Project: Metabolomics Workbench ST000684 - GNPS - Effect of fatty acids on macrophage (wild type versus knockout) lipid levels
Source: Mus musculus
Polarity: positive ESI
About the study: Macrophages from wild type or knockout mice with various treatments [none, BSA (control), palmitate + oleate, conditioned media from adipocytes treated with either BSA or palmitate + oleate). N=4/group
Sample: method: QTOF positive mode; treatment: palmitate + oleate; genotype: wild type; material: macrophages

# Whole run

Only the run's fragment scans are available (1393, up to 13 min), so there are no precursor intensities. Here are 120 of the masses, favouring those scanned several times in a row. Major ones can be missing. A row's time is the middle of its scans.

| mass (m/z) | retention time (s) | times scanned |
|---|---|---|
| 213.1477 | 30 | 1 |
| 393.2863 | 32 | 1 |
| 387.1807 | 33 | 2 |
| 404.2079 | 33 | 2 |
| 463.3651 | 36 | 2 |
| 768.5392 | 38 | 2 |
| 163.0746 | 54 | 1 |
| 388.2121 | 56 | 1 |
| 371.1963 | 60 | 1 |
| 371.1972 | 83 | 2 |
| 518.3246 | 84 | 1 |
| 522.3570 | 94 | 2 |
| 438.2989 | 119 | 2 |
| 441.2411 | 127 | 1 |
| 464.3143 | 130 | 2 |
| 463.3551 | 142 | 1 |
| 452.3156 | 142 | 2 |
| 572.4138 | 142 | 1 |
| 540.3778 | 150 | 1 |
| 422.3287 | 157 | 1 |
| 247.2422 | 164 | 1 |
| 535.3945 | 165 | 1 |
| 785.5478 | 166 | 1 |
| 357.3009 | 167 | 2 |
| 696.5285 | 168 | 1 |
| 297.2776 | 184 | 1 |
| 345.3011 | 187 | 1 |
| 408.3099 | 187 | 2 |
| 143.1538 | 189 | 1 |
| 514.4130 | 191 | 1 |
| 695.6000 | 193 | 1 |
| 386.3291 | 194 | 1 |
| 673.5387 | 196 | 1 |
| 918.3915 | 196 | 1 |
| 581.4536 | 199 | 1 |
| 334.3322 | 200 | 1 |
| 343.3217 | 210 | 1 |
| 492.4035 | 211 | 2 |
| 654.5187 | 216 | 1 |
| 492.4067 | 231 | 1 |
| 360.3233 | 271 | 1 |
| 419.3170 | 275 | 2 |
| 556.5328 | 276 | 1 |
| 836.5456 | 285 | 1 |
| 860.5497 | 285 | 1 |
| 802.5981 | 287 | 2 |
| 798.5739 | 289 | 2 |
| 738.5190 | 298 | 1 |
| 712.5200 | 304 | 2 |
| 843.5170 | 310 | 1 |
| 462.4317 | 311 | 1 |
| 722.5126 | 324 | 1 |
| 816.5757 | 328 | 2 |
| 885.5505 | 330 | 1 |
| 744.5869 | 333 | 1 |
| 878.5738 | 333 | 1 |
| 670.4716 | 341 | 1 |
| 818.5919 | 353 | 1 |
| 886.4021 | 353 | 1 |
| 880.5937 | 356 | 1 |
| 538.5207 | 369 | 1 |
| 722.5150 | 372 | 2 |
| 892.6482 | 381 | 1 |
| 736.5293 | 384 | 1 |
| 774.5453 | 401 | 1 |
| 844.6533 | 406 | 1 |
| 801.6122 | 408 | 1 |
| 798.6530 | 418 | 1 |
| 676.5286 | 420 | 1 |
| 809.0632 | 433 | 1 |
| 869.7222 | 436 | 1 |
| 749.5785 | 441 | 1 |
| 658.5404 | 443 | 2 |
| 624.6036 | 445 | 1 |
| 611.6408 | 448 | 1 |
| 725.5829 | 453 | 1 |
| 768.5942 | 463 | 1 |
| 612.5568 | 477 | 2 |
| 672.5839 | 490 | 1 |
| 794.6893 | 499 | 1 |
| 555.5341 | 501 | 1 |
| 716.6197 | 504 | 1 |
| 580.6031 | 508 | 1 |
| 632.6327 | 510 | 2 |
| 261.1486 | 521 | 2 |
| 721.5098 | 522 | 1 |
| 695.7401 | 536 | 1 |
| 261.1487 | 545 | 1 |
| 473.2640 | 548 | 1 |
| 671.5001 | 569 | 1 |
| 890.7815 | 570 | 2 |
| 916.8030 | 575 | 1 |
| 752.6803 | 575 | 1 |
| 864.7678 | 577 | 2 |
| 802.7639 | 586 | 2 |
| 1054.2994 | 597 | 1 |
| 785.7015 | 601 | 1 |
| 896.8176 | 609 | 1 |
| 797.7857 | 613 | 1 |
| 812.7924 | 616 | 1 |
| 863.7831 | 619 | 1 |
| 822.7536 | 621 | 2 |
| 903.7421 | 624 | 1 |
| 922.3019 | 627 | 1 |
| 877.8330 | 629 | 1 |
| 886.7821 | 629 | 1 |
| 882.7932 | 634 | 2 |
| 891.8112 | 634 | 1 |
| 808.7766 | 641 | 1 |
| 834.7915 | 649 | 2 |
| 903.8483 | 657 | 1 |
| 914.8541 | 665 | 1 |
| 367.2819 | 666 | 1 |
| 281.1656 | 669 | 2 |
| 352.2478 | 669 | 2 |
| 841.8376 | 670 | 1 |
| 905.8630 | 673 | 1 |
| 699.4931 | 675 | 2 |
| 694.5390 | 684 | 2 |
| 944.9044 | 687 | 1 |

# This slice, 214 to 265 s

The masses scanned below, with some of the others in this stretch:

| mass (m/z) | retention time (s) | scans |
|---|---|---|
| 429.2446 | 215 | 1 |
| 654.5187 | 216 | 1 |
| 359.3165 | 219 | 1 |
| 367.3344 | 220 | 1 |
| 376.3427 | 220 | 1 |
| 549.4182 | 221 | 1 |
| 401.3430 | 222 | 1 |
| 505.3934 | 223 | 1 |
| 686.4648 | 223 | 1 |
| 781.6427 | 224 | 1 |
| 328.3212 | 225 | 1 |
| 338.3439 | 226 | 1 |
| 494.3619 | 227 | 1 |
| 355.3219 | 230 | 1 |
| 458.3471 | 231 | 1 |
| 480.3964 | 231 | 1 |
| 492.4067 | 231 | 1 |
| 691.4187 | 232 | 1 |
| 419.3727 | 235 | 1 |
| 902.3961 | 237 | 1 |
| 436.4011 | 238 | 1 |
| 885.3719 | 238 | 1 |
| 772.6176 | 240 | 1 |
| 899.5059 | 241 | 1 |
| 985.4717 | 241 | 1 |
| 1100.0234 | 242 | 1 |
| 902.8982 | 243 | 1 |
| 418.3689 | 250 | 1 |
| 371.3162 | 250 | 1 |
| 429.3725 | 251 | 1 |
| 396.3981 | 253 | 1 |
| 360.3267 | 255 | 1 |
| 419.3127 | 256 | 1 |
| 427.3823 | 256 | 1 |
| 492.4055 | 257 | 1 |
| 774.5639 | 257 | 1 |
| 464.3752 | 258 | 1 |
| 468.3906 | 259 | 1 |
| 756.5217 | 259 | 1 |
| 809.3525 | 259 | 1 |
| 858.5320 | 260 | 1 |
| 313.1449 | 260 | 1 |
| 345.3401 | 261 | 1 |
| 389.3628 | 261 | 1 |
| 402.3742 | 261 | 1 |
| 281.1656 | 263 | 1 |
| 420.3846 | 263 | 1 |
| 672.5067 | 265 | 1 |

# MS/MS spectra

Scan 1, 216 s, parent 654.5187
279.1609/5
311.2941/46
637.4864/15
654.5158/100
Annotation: Tentatively CCCCCCCCCCCCCCCCCC(=O)OCCOCCOCCOCCOCCOCCOCCOCCO or a related isomer (C34H68O10, [M+NH4]+). A better scan would help confirm this.
Assigned peaks:
654.5158 = C34H72NO10+ (precursor)
637.4864 = C34H69O10+
311.2941 = C20H39O2+
279.1609 = C16H23O4+

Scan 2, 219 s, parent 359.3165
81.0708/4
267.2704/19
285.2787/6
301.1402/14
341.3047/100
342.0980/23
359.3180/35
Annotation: Tentatively the lipid MG 18:0 (C21H42O4, [M+H]+). A better scan would help confirm this.
Assigned peaks:
359.3180 = C21H43O4+ (precursor)
341.3047 = C21H41O3+
285.2787 = C18H37O2+
81.0708 = C6H9+

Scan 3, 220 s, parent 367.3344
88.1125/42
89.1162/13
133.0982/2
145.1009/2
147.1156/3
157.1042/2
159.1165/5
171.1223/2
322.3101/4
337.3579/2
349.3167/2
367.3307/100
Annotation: Small ions: 159.1165 C12H15+, 88.1125 C5H14N+. Candidate ion formulas, none certain: C22H43N2O2+ 0.10. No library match.

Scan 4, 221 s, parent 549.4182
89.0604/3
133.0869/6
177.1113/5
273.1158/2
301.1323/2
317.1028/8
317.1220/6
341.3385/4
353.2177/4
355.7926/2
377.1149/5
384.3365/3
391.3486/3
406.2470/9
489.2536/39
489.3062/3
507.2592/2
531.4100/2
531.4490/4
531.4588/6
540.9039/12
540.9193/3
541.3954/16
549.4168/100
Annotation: Small ions: 133.0869 C6H13O3+, 89.0604 C4H9O2+. No formula scored well. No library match.

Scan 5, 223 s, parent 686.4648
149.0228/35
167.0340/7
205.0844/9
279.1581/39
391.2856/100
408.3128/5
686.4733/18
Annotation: Best ion formula, uncertain: C40H64NO8+. Another ion of the same compound would help confirm this.
Assigned peaks:
408.3128 = C24H42NO4+
391.2856 = C24H39O4+
279.1581 = C16H23O4+
167.0340 = C8H7O4+
149.0228 = C8H5O3+

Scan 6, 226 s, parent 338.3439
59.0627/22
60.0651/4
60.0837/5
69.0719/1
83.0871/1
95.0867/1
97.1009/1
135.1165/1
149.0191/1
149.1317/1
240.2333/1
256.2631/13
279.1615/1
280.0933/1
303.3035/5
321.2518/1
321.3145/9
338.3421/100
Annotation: The ion is C22H44NO+.

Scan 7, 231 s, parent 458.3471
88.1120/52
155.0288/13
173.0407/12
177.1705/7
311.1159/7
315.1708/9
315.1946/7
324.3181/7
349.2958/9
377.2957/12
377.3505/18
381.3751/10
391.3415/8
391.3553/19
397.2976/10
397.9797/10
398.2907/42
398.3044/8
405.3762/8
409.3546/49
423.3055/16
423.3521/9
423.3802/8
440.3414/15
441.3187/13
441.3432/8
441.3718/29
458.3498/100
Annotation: Precursor loses NH3 to 441.3187. Small ions: 88.1120 C5H14N+. No formula scored well. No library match.

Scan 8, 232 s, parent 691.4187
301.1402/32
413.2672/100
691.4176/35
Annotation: Best ion formula, uncertain: C40H60NaO8+. A better scan would help confirm this.
Assigned peaks:
691.4176 = C40H60NaO8+ (precursor)
301.1402 = C16H22NaO4+

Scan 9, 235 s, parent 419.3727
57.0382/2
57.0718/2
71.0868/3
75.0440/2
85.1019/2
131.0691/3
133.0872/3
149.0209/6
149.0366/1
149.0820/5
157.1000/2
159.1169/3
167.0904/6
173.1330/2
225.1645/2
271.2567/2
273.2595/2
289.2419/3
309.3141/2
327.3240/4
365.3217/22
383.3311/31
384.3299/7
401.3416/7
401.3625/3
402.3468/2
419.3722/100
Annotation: Precursor loses H2O to 401.3625. Small ions: 173.1330 C13H17+, 159.1169 C12H15+, 85.1019 C6H13+, 75.0440 C3H7O2+. No formula scored well. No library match.

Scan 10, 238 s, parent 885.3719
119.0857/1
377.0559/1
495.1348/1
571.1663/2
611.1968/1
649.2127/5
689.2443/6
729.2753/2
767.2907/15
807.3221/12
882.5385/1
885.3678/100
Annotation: Precursor loses C6H6 to 807.3221. Small ions: 119.0857 C9H11+. No formula scored well. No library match.

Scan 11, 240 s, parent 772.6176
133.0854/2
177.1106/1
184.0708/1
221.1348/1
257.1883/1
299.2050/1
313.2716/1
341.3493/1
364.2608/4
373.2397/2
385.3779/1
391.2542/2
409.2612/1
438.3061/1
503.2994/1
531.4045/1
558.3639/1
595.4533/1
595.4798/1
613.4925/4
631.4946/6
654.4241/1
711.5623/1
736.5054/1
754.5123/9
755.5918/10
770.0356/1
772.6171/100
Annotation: Tentatively CCCCCCCCCCCCCCCCCCOCCOCCOCCOCCOCCOCCOCCOCCOCCOCCOCCO or a related isomer (C40H82O12, [M+NH4]+).

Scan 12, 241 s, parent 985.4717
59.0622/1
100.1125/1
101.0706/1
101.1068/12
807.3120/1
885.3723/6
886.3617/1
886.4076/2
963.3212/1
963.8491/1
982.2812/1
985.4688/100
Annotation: Small ions: 101.1068 C5H13N2+, 101.0706 C4H9N2O+. No formula scored well. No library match.

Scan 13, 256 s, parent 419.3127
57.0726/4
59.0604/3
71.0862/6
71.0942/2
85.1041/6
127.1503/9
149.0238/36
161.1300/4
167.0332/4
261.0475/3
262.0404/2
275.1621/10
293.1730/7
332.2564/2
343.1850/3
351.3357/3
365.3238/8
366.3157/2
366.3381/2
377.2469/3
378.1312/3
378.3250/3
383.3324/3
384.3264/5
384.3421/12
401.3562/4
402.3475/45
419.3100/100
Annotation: Small ions: 71.0862 C5H11+, 59.0604 C2H7N2+. No formula scored well. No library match.

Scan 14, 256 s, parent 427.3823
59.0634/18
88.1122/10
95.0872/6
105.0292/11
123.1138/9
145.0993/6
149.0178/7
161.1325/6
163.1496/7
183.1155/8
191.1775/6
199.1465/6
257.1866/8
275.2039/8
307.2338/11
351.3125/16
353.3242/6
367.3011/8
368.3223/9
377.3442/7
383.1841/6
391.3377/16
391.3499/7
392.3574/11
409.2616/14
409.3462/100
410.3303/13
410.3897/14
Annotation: Small ions: 161.1325 C12H17+, 88.1122 C5H14N+. No formula scored well. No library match.

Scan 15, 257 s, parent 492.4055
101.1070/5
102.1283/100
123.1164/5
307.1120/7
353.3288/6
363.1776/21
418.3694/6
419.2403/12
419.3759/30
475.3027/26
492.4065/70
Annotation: Best ion formula, uncertain: C30H54NO4+. The call may need more than this one scan.
Assigned peaks:
492.4065 = C30H54NO4+ (precursor)
419.3759 = C27H49NO2+•
418.3694 = C27H48NO2+
123.1164 = C9H15+

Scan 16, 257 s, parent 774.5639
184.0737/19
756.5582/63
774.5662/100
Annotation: Tentatively the lipid PC 34:2;O (C42H80NO9P, [M+H]+). A better scan would help confirm this.
Assigned peaks:
774.5662 = C42H81NO9P+ (precursor)
756.5582 = C42H79NO8P+
184.0737 = C5H15NO4P+

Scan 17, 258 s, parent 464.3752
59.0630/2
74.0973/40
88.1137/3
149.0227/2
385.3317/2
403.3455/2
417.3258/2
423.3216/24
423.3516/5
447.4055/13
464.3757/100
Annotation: Best ion formula, uncertain: C28H50NO4+. A better scan would help confirm this.

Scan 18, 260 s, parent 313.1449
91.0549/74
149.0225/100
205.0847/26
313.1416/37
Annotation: Likely Benzyl butyl phthalate, CCCCOC(=O)c1ccccc1C(=O)OCc1ccccc1 or a close isomer (C19H20O4, [M+H]+).
Structure candidates for C19H20O4 [M+H]+, most likely first:
Benzyl butyl phthalate, CCCCOC(=O)c1ccccc1C(=O)OCc1ccccc1 (0.45)
not listed (0.55)
Assigned peaks:
313.1416 = C19H21O4+ (precursor)
205.0847 = C12H13O3+
149.0225 = C8H5O3+
91.0549 = C7H7+

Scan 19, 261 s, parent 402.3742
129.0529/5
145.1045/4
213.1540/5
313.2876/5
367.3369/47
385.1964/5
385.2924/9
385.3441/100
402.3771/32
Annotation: Best ion formula, uncertain: C27H48NO+. Another ion of the same compound would help confirm this.
Assigned peaks:
402.3771 = C27H48NO+ (precursor)
385.3441 = C27H45O+
367.3369 = C27H43+
313.2876 = C23H37+

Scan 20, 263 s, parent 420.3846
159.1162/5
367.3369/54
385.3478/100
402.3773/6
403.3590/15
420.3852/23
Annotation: Tentatively CC(C)CCCC(C)C1CCC2C3CC4OC45CC(O)CCC5(C)C3CCC12C or a related isomer (C27H46O2, [M+NH4]+).
Assigned peaks:
420.3852 = C27H50NO2+ (precursor)
403.3590 = C27H47O2+
385.3478 = C27H45O+
367.3369 = C27H43+
159.1162 = C12H15+

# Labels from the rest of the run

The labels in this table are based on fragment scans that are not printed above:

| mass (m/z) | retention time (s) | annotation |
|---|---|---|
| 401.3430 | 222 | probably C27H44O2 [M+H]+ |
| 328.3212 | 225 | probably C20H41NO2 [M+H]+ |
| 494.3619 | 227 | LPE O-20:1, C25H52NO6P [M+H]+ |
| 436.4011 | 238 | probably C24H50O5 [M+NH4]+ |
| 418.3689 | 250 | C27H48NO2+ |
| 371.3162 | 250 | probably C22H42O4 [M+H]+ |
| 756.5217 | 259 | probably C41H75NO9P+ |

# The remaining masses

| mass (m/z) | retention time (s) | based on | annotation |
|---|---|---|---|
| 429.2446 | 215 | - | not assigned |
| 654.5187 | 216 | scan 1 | tentatively CCCCCCCCCCCCCCCCCC(=O)OCCOCCOCCOCCOCCOCCOCCOCCO or an isomer, C34H68O10 [M+NH4]+, usually a lab contaminant |
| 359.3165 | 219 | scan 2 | tentatively MG 18:0, C21H42O4 [M+H]+ |
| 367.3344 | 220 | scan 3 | not assigned |
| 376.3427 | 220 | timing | probably [M+NH4]+ of the molecule that gives 359.3165 (tentatively MG 18:0) |
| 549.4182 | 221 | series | likely an ethoxylated polymer, in a series 44.026 Da apart in neutral mass |
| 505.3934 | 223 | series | likely an ethoxylated polymer, in a series 44.026 Da apart in neutral mass |
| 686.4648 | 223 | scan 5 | tentatively C40H64NO8+ |
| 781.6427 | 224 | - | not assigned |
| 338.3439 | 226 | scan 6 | probably C22H44NO+ |
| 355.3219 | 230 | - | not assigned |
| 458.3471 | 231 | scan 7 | not assigned |
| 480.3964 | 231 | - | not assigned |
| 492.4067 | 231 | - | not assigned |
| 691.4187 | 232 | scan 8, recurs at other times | tentatively C40H60NaO8+ (perhaps background, or a peak's tail) |
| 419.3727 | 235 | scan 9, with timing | probably [M+H]+ of the molecule that gives 436.4011 (C24H50O5) |
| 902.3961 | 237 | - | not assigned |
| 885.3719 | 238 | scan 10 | not assigned |
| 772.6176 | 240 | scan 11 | tentatively CCCCCCCCCCCCCCCCCCOCCOCCOCCOCCOCCOCCOCCOCCOCCOCCOCCO or an isomer, C40H82O12 [M+NH4]+, usually a lab contaminant |
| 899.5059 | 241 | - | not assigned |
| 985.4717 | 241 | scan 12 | not assigned |
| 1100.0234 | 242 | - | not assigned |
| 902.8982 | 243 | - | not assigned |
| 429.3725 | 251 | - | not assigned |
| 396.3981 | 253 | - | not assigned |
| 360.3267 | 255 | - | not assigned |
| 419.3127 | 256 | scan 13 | not assigned |
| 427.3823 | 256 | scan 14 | not assigned |
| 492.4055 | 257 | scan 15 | tentatively C30H54NO4+ |
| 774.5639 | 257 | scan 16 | tentatively PC 34:2;O, C42H80NO9P [M+H]+ |
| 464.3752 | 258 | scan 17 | tentatively C28H50NO4+ |
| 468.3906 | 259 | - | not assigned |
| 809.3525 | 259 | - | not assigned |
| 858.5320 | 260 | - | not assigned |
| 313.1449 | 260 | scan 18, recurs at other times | likely Benzyl butyl phthalate or an isomer, C19H20O4 [M+H]+, usually a lab contaminant (perhaps background, or a peak's tail) |
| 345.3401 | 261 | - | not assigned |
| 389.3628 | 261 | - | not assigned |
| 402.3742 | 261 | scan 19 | tentatively C27H48NO+ |
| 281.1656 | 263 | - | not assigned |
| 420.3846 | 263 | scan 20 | tentatively CC(C)CCCC(C)C1CCC2C3CC4OC45CC(O)CCC5(C)C3CCC12C or an isomer, C27H46O2 [M+NH4]+ |
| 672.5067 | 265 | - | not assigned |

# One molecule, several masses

- At 219 s, 2 masses probably come from one molecule, tentatively MG 18:0 (C21H42O4): 359.3165 [M+H]+ and 376.3427 [M+NH4]+.
- At 238 s, 2 masses probably come from one molecule, C24H50O5: 436.4011 [M+NH4]+ and 419.3727 [M+H]+.